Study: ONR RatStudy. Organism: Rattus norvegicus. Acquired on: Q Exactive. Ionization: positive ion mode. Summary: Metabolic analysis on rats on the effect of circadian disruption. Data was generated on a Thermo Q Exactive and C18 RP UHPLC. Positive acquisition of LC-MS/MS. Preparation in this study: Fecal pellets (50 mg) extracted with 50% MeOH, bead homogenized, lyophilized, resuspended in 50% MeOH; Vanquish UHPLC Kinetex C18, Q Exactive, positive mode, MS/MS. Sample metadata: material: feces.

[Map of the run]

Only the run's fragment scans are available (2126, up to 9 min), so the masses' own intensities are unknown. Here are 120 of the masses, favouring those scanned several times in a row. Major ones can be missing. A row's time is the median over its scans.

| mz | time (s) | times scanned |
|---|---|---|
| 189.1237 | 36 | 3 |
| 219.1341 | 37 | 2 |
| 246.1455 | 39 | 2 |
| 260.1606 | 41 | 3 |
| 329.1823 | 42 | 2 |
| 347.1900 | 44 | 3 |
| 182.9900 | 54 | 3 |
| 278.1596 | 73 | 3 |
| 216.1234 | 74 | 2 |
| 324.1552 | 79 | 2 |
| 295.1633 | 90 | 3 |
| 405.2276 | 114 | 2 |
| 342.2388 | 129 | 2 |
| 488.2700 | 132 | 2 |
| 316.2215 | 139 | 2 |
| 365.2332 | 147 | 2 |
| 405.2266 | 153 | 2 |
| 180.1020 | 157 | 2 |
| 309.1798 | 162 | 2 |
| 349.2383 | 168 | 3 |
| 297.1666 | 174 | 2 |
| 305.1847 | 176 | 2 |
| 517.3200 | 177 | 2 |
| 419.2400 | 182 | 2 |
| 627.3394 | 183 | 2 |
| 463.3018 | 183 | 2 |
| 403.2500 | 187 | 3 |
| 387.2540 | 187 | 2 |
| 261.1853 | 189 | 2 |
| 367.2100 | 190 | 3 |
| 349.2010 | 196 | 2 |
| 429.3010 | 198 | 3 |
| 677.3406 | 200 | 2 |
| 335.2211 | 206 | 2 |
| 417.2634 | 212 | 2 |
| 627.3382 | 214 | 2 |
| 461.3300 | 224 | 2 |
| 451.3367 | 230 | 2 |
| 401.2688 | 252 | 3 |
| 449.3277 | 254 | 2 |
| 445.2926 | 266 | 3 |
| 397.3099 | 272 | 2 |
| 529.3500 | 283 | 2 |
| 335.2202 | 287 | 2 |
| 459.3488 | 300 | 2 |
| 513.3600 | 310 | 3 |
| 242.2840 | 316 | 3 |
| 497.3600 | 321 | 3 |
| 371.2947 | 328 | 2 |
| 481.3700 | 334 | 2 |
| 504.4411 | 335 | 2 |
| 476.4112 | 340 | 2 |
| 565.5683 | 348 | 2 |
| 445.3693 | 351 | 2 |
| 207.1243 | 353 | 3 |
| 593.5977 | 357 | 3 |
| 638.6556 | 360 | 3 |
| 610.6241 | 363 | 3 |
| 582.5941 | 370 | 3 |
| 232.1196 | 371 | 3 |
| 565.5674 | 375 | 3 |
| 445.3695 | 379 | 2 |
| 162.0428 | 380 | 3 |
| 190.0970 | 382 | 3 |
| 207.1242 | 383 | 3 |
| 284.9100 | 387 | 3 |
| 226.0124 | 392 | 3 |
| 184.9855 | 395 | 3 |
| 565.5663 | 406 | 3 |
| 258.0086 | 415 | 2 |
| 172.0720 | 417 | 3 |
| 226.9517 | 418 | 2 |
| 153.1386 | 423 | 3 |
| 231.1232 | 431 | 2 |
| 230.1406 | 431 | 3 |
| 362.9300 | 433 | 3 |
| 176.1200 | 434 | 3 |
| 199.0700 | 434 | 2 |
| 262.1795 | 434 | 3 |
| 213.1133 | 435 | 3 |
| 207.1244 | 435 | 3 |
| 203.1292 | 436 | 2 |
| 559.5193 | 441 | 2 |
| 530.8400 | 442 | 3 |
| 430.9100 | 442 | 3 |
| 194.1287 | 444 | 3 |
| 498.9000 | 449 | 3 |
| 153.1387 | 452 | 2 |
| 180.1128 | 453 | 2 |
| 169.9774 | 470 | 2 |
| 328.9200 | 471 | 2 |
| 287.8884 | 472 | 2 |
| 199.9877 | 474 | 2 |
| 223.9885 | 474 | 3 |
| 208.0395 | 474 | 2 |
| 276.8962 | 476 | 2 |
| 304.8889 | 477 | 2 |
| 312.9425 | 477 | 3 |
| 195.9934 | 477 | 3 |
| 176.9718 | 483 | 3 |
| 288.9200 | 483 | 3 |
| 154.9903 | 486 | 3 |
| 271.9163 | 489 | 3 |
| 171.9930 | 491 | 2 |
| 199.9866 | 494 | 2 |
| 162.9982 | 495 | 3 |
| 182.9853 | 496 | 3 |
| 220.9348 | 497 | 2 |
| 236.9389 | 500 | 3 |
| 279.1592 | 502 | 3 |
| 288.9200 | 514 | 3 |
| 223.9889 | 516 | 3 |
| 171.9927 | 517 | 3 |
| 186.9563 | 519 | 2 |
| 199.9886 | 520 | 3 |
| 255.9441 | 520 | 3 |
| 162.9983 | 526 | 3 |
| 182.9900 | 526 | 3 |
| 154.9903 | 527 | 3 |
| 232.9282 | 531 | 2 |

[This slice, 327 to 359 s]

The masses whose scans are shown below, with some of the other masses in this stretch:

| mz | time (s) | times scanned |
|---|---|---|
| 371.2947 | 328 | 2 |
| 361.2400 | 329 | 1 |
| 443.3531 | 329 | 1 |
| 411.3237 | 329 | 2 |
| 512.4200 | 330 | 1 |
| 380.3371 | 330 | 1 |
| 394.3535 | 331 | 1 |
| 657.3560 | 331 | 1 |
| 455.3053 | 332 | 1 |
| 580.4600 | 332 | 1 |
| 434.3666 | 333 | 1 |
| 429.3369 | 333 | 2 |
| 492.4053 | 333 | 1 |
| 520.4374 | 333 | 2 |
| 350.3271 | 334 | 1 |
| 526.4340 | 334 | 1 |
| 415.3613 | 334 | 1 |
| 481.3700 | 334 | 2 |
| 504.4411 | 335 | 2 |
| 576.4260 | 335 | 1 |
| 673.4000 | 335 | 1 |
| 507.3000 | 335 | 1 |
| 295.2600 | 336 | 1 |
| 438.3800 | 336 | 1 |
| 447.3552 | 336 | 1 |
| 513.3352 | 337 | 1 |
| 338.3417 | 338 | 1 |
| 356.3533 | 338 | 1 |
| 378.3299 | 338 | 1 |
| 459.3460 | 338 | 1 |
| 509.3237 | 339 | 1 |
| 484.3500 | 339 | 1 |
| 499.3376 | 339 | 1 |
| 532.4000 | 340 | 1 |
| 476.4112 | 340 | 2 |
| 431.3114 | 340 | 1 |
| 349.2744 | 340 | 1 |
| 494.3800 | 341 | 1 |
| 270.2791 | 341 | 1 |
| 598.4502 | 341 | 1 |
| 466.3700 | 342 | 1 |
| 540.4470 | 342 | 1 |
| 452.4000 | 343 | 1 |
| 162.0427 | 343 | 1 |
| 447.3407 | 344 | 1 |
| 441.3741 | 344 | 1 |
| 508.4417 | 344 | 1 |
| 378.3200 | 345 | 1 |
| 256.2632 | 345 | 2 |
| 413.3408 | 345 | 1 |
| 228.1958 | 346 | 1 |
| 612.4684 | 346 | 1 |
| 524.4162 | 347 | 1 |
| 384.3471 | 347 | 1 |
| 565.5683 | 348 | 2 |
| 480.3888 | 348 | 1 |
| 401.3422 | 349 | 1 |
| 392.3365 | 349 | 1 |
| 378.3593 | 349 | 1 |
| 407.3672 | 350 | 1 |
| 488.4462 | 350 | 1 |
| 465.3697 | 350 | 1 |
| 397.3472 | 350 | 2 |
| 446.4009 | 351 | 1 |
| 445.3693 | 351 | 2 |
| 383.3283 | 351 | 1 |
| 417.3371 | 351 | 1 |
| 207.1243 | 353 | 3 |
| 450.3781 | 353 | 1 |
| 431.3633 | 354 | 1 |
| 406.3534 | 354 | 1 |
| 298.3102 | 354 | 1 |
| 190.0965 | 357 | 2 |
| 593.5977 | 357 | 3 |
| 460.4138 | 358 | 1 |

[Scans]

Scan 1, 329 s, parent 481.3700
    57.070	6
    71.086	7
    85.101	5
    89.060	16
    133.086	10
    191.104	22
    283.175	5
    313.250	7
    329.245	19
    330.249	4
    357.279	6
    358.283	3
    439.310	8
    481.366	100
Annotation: By mass alone: 89.060 C4H9O2+, 85.101 C6H13+, 71.086 C5H11+, 57.070 C4H9+. Often a marker: 89.060 (polyethylene glycol unit); isomers are possible.

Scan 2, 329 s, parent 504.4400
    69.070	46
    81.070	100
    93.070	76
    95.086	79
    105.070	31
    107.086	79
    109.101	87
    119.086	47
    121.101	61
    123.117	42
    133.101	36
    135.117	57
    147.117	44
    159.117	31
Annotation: C32H58NO3+; most likely C32H54O3 as [M+NH4]+. No structure assigned. (p = 0.79).
Fragment ions:
- 69.070 C5H9+
- 81.070 C6H9+
- 93.070 C7H9+
- 95.086 C7H11+
- 105.070 C8H9+
- 107.086 C8H11+
- 109.101 C8H13+
- 119.086 C9H11+
- 121.101 C9H13+
- 123.117 C9H15+
- 133.101 C10H13+
- 135.117 C10H15+
- 147.117 C11H15+
- 159.117 C12H15+

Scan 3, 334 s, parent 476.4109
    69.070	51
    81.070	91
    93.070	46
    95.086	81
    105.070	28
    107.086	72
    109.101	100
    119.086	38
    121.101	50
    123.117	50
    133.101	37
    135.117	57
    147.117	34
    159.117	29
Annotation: C30H54NO3+; most likely C30H50O3 as [M+NH4]+. No structure assigned. (p = 0.94).
Fragment ions:
- 69.070 C5H9+
- 81.070 C6H9+
- 93.070 C7H9+
- 95.086 C7H11+
- 105.070 C8H9+
- 107.086 C8H11+
- 109.101 C8H13+
- 119.086 C9H11+
- 121.101 C9H13+
- 123.117 C9H15+
- 133.101 C10H13+
- 135.117 C10H15+
- 147.117 C11H15+
- 159.117 C12H15+

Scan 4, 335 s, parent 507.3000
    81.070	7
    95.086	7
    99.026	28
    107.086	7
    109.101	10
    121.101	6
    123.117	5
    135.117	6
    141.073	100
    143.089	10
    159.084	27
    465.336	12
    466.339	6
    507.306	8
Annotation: By mass alone: 135.117 C10H15+, 123.117 C9H15+, 121.101 C9H13+, 109.101 C8H13+, 107.086 C8H11+, 95.086 C7H11+, 81.070 C6H9+.

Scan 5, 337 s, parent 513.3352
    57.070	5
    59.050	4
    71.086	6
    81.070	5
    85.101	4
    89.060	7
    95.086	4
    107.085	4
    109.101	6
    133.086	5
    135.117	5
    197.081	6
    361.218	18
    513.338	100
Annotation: By mass alone: 135.117 C10H15+, 109.101 C8H13+, 107.085 C8H11+, 95.086 C7H11+, 89.060 C4H9O2+, 85.101 C6H13+, 81.070 C6H9+, 71.086 C5H11+, 59.050 C3H7O+, 57.070 C4H9+. Often a marker: 89.060 (polyethylene glycol unit); isomers are possible.

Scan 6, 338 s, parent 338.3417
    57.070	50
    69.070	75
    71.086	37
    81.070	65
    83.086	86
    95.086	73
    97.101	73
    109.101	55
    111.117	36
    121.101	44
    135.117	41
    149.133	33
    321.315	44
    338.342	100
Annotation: The ion is C22H44NO+. (p = 1.00).
Fragment ions:
- 57.070 C4H9+
- 69.070 C5H9+
- 71.086 C5H11+
- 81.070 C6H9+
- 83.086 C6H11+
- 95.086 C7H11+
- 97.101 C7H13+
- 109.101 C8H13+
- 111.117 C8H15+
- 121.101 C9H13+
- 135.117 C10H15+
- 149.133 C11H17+
- 321.315 C22H41O+
- 338.342 C22H44NO+ precursor

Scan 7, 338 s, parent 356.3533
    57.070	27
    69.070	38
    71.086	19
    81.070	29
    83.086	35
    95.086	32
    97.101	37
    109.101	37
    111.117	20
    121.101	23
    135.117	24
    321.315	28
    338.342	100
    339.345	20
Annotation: C22H46NO2+; most likely C22H45NO2 as [M+H]+. No structure assigned. (p = 0.82).
Fragment ions:
- 57.070 C4H9+
- 69.070 C5H9+
- 71.086 C5H11+
- 81.070 C6H9+
- 83.086 C6H11+
- 95.086 C7H11+
- 97.101 C7H13+
- 109.101 C8H13+
- 111.117 C8H15+
- 121.101 C9H13+
- 135.117 C10H15+
- 321.315 C22H41O+
- 338.342 C22H44NO+

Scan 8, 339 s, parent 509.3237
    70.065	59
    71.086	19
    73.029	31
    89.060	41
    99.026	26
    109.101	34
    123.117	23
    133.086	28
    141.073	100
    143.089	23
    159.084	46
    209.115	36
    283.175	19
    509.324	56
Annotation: By mass alone: 123.117 C9H15+, 109.101 C8H13+, 89.060 C4H9O2+, 73.029 C3H5O2+, 71.086 C5H11+, 70.065 C4H8N+. Often a marker: 89.060 (polyethylene glycol unit), 70.065 (proline immonium); isomers are possible.

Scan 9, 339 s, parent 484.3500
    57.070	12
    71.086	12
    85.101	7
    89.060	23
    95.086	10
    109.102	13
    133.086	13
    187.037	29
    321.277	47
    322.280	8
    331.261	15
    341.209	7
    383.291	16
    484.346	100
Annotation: By mass alone: 109.102 C8H13+, 95.086 C7H11+, 89.060 C4H9O2+, 85.101 C6H13+, 71.086 C5H11+, 57.070 C4H9+. Often a marker: 89.060 (polyethylene glycol unit); isomers are possible.

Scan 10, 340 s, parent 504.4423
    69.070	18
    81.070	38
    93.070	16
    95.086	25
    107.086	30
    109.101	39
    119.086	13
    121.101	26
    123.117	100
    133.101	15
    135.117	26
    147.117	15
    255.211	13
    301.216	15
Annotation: C32H58NO3+; most likely C32H54O3 as [M+NH4]+. No structure assigned. (p = 0.80).
Fragment ions:
- 69.070 C5H9+
- 81.070 C6H9+
- 93.070 C7H9+
- 95.086 C7H11+
- 107.086 C8H11+
- 109.101 C8H13+
- 119.086 C9H11+
- 121.101 C9H13+
- 123.117 C9H15+
- 133.101 C10H13+
- 135.117 C10H15+
- 147.117 C11H15+
- 255.211 C19H27+

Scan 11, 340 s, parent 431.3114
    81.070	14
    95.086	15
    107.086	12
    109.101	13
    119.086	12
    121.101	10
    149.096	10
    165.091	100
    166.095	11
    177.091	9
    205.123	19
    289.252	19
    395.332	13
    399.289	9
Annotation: Tentative formulas, best first: C22H43N2O6+ 0.26. By mass alone: 121.101 C9H13+, 119.086 C9H11+, 109.101 C8H13+, 107.086 C8H11+, 95.086 C7H11+, 81.070 C6H9+.

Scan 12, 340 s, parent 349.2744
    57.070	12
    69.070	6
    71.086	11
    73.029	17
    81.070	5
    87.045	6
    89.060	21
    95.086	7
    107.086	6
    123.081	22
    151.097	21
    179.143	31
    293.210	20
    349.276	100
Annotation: C22H37O3+; most likely C22H36O3 as [M+H]+. No structure assigned. (p = 0.81).
Chance of each structure for C22H36O3 [M+H]+:
- 12,15-Epoxy-13,14-dimethyleicosa-10,12,14-trienoic acid, CCCCCc1oc(C=CCCCCCCCCC(=O)O)c(C)c1C, p=29%
- other, p=71%
Fragment ions:
- 57.070 C4H9+
- 69.070 C5H9+
- 71.086 C5H11+
- 73.029 C3H5O2+
- 81.070 C6H9+
- 87.045 C4H7O2+
- 95.086 C7H11+
- 107.086 C8H11+
- 123.081 C8H11O+
- 179.143 C12H19O+
- 293.210 C18H29O3+
- 349.276 C22H37O3+ precursor

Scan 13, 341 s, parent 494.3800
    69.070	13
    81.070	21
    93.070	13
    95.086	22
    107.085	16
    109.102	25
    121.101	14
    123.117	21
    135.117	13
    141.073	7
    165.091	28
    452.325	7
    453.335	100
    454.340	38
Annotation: By mass alone: 135.117 C10H15+, 123.117 C9H15+, 121.101 C9H13+, 109.102 C8H13+, 107.085 C8H11+, 95.086 C7H11+, 93.070 C7H9+, 81.070 C6H9+, 69.070 C5H9+.

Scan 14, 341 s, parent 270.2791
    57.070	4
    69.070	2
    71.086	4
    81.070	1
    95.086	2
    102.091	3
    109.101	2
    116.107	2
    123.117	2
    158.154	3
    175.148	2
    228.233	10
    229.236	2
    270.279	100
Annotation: C17H36NO+; most likely C17H35NO as [M+H]+. No structure assigned. (p = 0.93).
Fragment ions:
- 57.070 C4H9+
- 69.070 C5H9+
- 71.086 C5H11+
- 81.070 C6H9+
- 95.086 C7H11+
- 102.091 C5H12NO+
- 109.101 C8H13+
- 116.107 C6H14NO+
- 123.117 C9H15+
- 158.154 C9H20NO+
- 228.233 C14H30NO+
- 270.279 C17H36NO+ precursor

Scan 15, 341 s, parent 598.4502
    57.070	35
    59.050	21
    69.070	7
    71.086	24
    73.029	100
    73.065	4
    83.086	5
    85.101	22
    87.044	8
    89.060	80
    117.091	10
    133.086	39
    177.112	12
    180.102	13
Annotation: C30H64NO10+; most likely C30H60O10 as [M+NH4]+. No structure assigned. (p = 0.97).
Chance of each structure for C30H60O10 [M+NH4]+:
- CCCCCCCCCCCCCOCCOCCOCCOCCOCCOCCOCCOCCOC=O (in silico), p=18%
- CCCCCCCCCCCCCOCCOCCOCCOCCOCCOCCOCCOCCC(=O)O, p=4%
- other, p=78%
Fragment ions:
- 57.070 C4H9+
- 59.050 C3H7O+
- 69.070 C5H9+
- 71.086 C5H11+
- 73.029 C3H5O2+
- 73.065 C4H9O+
- 83.086 C6H11+
- 85.101 C6H13+
- 87.044 C4H7O2+
- 89.060 C4H9O2+
- 117.091 C6H13O2+
- 133.086 C6H13O3+
- 177.112 C8H17O4+
- 180.102 C10H14NO2+

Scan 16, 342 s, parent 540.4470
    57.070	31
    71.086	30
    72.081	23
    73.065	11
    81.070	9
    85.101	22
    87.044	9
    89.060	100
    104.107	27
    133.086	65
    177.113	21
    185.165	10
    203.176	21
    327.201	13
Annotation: The ion is C28H62NO8+. (p = 0.90).
Fragment ions:
- 57.070 C4H9+
- 71.086 C5H11+
- 73.065 C4H9O+
- 81.070 C6H9+
- 85.101 C6H13+
- 87.044 C4H7O2+
- 327.201 C14H31O8+

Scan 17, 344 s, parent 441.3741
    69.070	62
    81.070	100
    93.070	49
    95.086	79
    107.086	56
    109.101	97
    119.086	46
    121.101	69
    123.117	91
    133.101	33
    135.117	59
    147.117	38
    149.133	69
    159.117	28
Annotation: Elutes with scan 3, and the two masses fit one molecule, C30H50O3, as [M+NH4]+ there and [M+H-H2O]+ here. That would make the ion C30H49O2+.
Fragment ions:
- 69.070 C5H9+
- 81.070 C6H9+
- 93.070 C7H9+
- 95.086 C7H11+
- 107.086 C8H11+
- 109.101 C8H13+
- 119.086 C9H11+
- 121.101 C9H13+
- 123.117 C9H15+
- 133.101 C10H13+
- 135.117 C10H15+
- 147.117 C11H15+
- 149.133 C11H17+
- 159.117 C12H15+

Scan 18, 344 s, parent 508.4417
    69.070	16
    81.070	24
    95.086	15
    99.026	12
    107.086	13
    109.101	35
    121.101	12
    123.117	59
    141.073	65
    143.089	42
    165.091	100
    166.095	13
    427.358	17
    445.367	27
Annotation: By mass alone: 123.117 C9H15+, 121.101 C9H13+, 109.101 C8H13+, 107.086 C8H11+, 95.086 C7H11+, 81.070 C6H9+, 69.070 C5H9+.

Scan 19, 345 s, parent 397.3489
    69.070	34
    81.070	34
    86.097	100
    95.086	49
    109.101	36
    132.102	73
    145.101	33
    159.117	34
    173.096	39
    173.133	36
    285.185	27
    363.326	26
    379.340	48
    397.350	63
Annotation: Mass differences fit H2O to 379.340. By mass alone: 173.133 C13H17+, 159.117 C12H15+, 145.101 C11H13+, 109.101 C8H13+, 95.086 C7H11+, 86.097 C5H12N+, 81.070 C6H9+, 69.070 C5H9+. Often a marker: 86.097 (leucine or isoleucine immonium); isomers are possible.

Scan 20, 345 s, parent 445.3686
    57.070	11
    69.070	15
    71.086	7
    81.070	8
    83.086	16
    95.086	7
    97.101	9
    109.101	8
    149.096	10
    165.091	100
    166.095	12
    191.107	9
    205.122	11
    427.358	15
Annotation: The ion is C29H49O3+. (p = 1.00). Likely class: Prenol lipids.
Fragment ions:
- 57.070 C4H9+
- 69.070 C5H9+
- 71.086 C5H11+
- 81.070 C6H9+
- 83.086 C6H11+
- 95.086 C7H11+
- 97.101 C7H13+
- 109.101 C8H13+
- 149.096 C10H13O+
- 165.091 C10H13O2+
- 191.107 C12H15O2+
- 205.122 C13H17O2+
- 427.358 C29H47O2+

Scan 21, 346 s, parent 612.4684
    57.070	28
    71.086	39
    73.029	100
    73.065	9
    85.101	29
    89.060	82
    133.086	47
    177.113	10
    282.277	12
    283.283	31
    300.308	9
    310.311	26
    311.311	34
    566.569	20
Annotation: The ion is C31H66NO10+. This scan alone may not settle the call. (p = 0.97).
Fragment ions:
- 57.070 C4H9+
- 71.086 C5H11+
- 73.029 C3H5O2+
- 73.065 C4H9O+
- 85.101 C6H13+
- 89.060 C4H9O2+
- 133.086 C6H13O3+
- 177.113 C8H17O4+
- 310.311 C20H40NO+

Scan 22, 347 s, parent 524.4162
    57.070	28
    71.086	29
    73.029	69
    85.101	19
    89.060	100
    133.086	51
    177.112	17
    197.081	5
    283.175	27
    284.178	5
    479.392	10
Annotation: C27H58NO8+; most likely C27H54O8 as [M+NH4]+. No structure assigned. (p = 0.95).
Chance of each structure for C27H54O8 [M+NH4]+:
- CCCCCCCCCCCCCCOCCOCCOCCOCCOCCOCCOC=O (in silico), p=14%
- other, p=86%
Fragment ions:
- 57.070 C4H9+
- 71.086 C5H11+
- 73.029 C3H5O2+
- 85.101 C6H13+
- 197.081 C10H13O4+
- 283.175 C12H27O7+
- 479.392 C26H55O7+

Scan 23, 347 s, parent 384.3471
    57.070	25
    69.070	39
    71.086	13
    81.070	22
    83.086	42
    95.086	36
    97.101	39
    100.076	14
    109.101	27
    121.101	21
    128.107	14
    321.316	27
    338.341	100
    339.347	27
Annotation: C23H46NO3+; most likely C23H45NO3 as [M+H]+. No structure assigned. (p = 0.96).
Fragment ions:
- 57.070 C4H9+
- 69.070 C5H9+
- 71.086 C5H11+
- 81.070 C6H9+
- 83.086 C6H11+
- 95.086 C7H11+
- 97.101 C7H13+
- 100.076 C5H10NO+
- 109.101 C8H13+
- 121.101 C9H13+
- 128.107 C7H14NO+
- 321.316 C22H41O+
- 338.341 C22H44NO+

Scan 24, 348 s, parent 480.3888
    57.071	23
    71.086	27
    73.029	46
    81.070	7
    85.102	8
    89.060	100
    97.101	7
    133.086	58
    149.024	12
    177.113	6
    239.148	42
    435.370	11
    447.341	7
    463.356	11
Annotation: C25H54NO7+; most likely C25H50O7 as [M+NH4]+. No structure assigned. (p = 0.92).
Chance of each structure for C25H50O7 [M+NH4]+:
- CCCCCCCCCCCCCCOCCOCCOCCOCCOCCOC=O (in silico), p=11%
- CCCCCCCCCCCCCOCCOCCOCCOCCOCCOC(C)=O, p=5%
- other, p=84%
Fragment ions:
- 57.071 C4H9+
- 71.086 C5H11+
- 73.029 C3H5O2+
- 81.070 C6H9+
- 85.102 C6H13+
- 97.101 C7H13+
- 239.148 C10H23O6+
- 435.370 C24H51O6+

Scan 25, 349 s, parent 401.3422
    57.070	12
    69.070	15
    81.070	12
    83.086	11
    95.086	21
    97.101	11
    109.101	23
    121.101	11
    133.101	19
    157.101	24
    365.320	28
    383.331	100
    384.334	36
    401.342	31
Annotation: C27H45O2+; most likely C27H44O2 as [M+H]+. No structure assigned. (p = 0.95).
Chance of each structure for C27H44O2 [M+H]+:
- cholesta-5,7-dien-3beta,25-diol, CC(CCCC(C)(C)O)C1CCC2C3=CC=C4CC(O)CCC4(C)C3CCC21C, p=5%
- alfacalcidol, C=C1C(=CC=C2CCCC3(C)C2CCC3C(C)CCCC(C)C)CC(O)CC1O, p=4%
- CC(C)CCCC(C)C1CCC2C3=C(C(=O)CC21C)C1(C)CCC(O)CC1CC3, p=4%
- other, p=87%
Fragment ions:
- 57.070 C4H9+
- 69.070 C5H9+
- 81.070 C6H9+
- 83.086 C6H11+
- 95.086 C7H11+
- 97.101 C7H13+
- 109.101 C8H13+
- 121.101 C9H13+
- 133.101 C10H13+
- 157.101 C12H13+
- 365.320 C27H41+
- 383.331 C27H43O+
- 401.342 C27H45O2+ precursor

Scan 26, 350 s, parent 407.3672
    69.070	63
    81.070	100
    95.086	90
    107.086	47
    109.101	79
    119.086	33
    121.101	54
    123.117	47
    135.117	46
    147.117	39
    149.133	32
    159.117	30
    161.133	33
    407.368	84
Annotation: The ion is C30H47+. (p = 0.97).
Fragment ions:
- 69.070 C5H9+
- 81.070 C6H9+
- 95.086 C7H11+
- 107.086 C8H11+
- 109.101 C8H13+
- 119.086 C9H11+
- 121.101 C9H13+
- 123.117 C9H15+
- 135.117 C10H15+
- 147.117 C11H15+
- 149.133 C11H17+
- 159.117 C12H15+
- 161.133 C12H17+
- 407.368 C30H47+ precursor

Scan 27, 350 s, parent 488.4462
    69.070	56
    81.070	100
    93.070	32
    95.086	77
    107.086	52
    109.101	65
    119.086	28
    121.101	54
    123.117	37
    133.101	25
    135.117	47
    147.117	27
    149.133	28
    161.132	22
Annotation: C32H58NO2+; most likely C32H54O2 as [M+NH4]+. No structure assigned. (p = 0.89).
Fragment ions:
- 69.070 C5H9+
- 81.070 C6H9+
- 93.070 C7H9+
- 95.086 C7H11+
- 107.086 C8H11+
- 109.101 C8H13+
- 119.086 C9H11+
- 121.101 C9H13+
- 123.117 C9H15+
- 133.101 C10H13+
- 135.117 C10H15+
- 147.117 C11H15+
- 149.133 C11H17+
- 161.132 C12H17+

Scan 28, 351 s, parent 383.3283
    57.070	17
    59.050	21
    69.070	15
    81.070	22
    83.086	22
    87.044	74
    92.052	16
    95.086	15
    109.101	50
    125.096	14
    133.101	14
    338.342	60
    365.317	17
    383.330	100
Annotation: Tentative composition C27H43O+. This scan alone may not settle the call. (p = 0.74).
Chance of each structure:
- alfacalcidol, C=C1C(=CC=C2CCCC3(C)C2CCC3C(C)CCCC(C)C)CC(O)CC1O as [M+H-H2O]+, p=7%
- 20,22-dihydroxycholesterol, CC(C)CCC(O)C(C)(O)C1CCC2C3CC=C4CC(O)CCC4(C)C3CCC21C as [M+H-2H2O]+, p=5%
- cholestan-6-oxo-3,5-diol (LMST01010126), CC(C)CCCC(C)C1CCC2C3CC(=O)C4(O)CC(O)CCC4(C)C3CCC12C as [M+H-2H2O]+, p=3%
- CC(C)CCCC(C)C1CCC2C3C(CCC12C)C1(C)CCC(O)CC1=CC3(O)O as [M+H-2H2O]+, p=3%
- other, p=82%
Fragment ions:
- 57.070 C4H9+
- 59.050 C3H7O+
- 69.070 C5H9+
- 81.070 C6H9+
- 83.086 C6H11+
- 95.086 C7H11+
- 109.101 C8H13+
- 125.096 C8H13O+
- 133.101 C10H13+
- 383.330 C27H43O+ precursor

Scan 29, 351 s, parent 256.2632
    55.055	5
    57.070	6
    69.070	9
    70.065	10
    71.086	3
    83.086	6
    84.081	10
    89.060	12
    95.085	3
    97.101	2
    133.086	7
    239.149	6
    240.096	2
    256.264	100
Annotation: C16H34NO+; most likely C16H33NO as [M+H]+. No structure assigned. (p = 0.70).
Fragment ions:
- 55.055 C4H7+
- 57.070 C4H9+
- 69.070 C5H9+
- 70.065 C4H8N+
- 71.086 C5H11+
- 83.086 C6H11+
- 84.081 C5H10N+
- 95.085 C7H11+
- 97.101 C7H13+
- 256.264 C16H34NO+ precursor

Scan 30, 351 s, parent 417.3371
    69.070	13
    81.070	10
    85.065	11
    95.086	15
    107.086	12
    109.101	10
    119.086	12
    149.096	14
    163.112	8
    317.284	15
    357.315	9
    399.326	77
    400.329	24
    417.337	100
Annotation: The ion is C27H45O3+. (p = 1.00).
Chance of each structure for C27H44O3 [M+H]+:
- Calcitriol, C=C1C(=CC=C2CCCC3(C)C2CCC3C(C)CCCC(C)(C)O)CC(O)CC1O, p=7%
- CC(C)CCCC(C)C1CCC2=C(C=CC(=O)CC3CCC(C)(O)O3)CCCC21C, p=6%
- DHCEO, CC(C)CCCC(C)C1CCC2C3=CC(=O)C4(O)CC(O)CCC4(C)C3CCC21C, p=5%
- 7-keto-25-hydroxycholesterol, CC(CCCC(C)(C)O)C1CCC2C3C(=O)C=C4CC(O)CCC4(C)C3CCC12C, p=5%
- other, p=77%
Fragment ions:
- 69.070 C5H9+
- 81.070 C6H9+
- 85.065 C5H9O+
- 95.086 C7H11+
- 107.086 C8H11+
- 109.101 C8H13+
- 119.086 C9H11+
- 149.096 C10H13O+
- 163.112 C11H15O+
- 317.284 C22H37O+
- 357.315 C25H41O+
- 399.326 C27H43O2+
- 417.337 C27H45O3+ precursor

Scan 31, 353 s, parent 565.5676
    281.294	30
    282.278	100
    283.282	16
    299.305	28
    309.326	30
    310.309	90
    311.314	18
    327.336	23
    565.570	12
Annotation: Likely N-[2-(hexadecanoylamino)ethyl]octadecanamide, CCCCCCCCCCCCCCCCCC(=O)NCCNC(=O)CCCCCCCCCCCCCCC or a close isomer (C36H72N2O2, [M+H]+). (p = 0.73). Likely class: Fatty Acyls.
Fragment ions:
- 281.294 C18H37N2+
- 282.278 C18H36NO+
- 299.305 C18H39N2O+
- 309.326 C20H41N2+
- 310.309 C20H40NO+
- 327.336 C20H43N2O+
- 565.570 C36H73N2O2+ precursor

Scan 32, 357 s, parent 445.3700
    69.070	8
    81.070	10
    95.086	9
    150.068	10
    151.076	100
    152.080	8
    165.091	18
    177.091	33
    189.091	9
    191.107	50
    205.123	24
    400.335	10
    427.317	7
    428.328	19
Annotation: Tentative composition C29H49O3+. (p = 0.78).
Chance of each structure for C29H48O3 [M+H]+:
- Cc1c(C)c2c(c(C)c1O)CC(=O)C(C)(CCCC(C)CCCC(C)CCCC(C)C)O2, p=4%
- Cc1c(C)c2c(c(C)c1O)CCC(C)(CCCC(C)CCCC(C)CCCC1(C)CO1)O2 (in silico), p=3%
- Cc1c(C)c2c(c(C)c1O)CCC(C)(CCCC(C)CCCC(C)CCCC(C)C=O)O2 (in silico), p=3%
- other, p=90%
Fragment ions:
- 69.070 C5H9+
- 81.070 C6H9+
- 95.086 C7H11+
- 150.068 C9H10O2+•
- 151.076 C9H11O2+
- 165.091 C10H13O2+
- 177.091 C11H13O2+
- 189.091 C12H13O2+
- 191.107 C12H15O2+
- 205.123 C13H17O2+

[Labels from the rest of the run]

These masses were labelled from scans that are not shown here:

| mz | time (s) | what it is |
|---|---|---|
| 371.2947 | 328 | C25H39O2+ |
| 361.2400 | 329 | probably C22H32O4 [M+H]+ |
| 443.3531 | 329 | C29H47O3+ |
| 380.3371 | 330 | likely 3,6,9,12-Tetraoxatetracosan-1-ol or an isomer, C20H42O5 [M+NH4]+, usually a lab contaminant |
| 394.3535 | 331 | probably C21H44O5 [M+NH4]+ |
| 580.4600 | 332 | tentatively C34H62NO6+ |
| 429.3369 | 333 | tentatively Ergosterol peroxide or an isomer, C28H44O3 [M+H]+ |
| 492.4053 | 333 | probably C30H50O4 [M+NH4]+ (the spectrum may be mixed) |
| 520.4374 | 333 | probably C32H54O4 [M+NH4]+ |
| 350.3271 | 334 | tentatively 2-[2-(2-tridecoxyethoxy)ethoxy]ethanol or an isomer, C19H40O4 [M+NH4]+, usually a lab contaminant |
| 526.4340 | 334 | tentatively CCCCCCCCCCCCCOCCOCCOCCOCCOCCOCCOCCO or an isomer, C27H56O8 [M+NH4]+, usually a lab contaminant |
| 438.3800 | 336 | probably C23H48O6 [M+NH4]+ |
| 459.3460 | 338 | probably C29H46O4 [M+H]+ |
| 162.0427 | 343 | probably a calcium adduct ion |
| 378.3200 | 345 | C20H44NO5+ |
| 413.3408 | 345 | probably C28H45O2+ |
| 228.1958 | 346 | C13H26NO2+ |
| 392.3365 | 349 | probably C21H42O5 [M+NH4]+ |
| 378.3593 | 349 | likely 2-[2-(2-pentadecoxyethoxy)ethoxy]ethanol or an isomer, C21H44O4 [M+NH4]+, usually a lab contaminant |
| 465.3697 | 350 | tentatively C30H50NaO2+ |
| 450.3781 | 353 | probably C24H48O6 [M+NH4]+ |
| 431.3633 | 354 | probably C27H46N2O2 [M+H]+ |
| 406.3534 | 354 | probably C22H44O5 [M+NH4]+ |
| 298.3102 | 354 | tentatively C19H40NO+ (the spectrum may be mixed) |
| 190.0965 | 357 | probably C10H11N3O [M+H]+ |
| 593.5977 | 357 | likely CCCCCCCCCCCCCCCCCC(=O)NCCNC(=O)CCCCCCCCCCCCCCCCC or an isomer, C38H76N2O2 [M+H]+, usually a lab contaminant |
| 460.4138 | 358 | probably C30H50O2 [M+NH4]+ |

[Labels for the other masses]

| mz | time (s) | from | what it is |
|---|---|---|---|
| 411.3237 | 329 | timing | probably [M+H-H2O]+ of the molecule that gives 429.3369 (tentatively Ergosterol peroxide or an isomer) |
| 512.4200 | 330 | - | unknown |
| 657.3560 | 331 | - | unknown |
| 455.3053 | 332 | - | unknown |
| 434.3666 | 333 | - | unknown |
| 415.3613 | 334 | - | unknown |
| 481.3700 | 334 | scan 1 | unknown |
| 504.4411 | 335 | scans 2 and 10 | probably C32H54O3 [M+NH4]+ |
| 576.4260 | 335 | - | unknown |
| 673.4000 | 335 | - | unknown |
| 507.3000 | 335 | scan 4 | unknown |
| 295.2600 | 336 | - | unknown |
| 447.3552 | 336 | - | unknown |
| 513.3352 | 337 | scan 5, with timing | probably [M+K]+ of the molecule that gives 492.4053 (C30H50O4) |
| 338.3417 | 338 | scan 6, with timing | probably [M+H-H2O]+ of the molecule that gives 356.3533 (C22H45NO2) |
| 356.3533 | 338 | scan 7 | probably C22H45NO2 [M+H]+ |
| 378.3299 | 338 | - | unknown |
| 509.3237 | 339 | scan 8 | unknown |
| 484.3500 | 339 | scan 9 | unknown |
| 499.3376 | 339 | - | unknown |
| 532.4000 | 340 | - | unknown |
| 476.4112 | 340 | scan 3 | probably C30H50O3 [M+NH4]+ |
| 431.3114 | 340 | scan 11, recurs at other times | unknown (perhaps background, or a peak's tail) |
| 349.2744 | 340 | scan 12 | probably C22H36O3 [M+H]+ |
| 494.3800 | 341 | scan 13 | unknown |
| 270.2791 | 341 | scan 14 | probably C17H35NO [M+H]+ |
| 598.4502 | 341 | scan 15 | probably C30H60O10 [M+NH4]+ |
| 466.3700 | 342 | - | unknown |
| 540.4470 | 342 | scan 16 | C28H62NO8+ |
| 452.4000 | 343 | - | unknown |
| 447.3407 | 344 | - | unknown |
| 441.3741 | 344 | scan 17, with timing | probably [M+H-H2O]+ of the molecule that gives 476.4112 (C30H50O3) |
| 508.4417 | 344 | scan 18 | unknown |
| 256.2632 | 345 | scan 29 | probably C16H33NO [M+H]+ |
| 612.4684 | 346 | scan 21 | probably C31H66NO10+ |
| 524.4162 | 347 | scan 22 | probably C27H54O8 [M+NH4]+ |
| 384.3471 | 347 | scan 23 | probably C23H45NO3 [M+H]+ |
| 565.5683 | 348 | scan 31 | likely N-[2-(hexadecanoylamino)ethyl]octadecanamide or an isomer, C36H72N2O2 [M+H]+, usually a lab contaminant |
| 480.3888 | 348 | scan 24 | probably C25H50O7 [M+NH4]+ |
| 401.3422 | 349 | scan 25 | probably C27H44O2 [M+H]+ |
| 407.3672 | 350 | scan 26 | C30H47+ |
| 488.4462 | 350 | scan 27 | probably C32H54O2 [M+NH4]+ |
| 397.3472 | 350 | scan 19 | unknown |
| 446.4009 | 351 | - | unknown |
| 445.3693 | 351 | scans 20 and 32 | C29H49O3+ |
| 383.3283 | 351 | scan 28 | tentatively C27H43O+ |
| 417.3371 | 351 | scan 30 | C27H45O3+ |
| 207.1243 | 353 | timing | probably [M+NH4]+ of the molecule that gives 190.0965 (C10H11N3O) |

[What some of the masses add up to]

- At 333 s, 2 masses probably come from one molecule, tentatively Ergosterol peroxide or an isomer (C28H44O3): 429.3369 [M+H]+ and 411.3237 [M+H-H2O]+.
- At 333 s, 2 masses probably come from one molecule, C30H50O4: 492.4053 [M+NH4]+ and 513.3352 [M+K]+.
- At 338 s, 2 masses probably come from one molecule, C22H45NO2: 356.3533 [M+H]+ and 338.3417 [M+H-H2O]+.
- At 340 s, 2 masses probably come from one molecule, C30H50O3: 476.4112 [M+NH4]+ and 441.3741 [M+H-H2O]+.
- At 357 s, 2 masses probably come from one molecule, C10H11N3O: 190.0965 [M+H]+ and 207.1243 [M+NH4]+.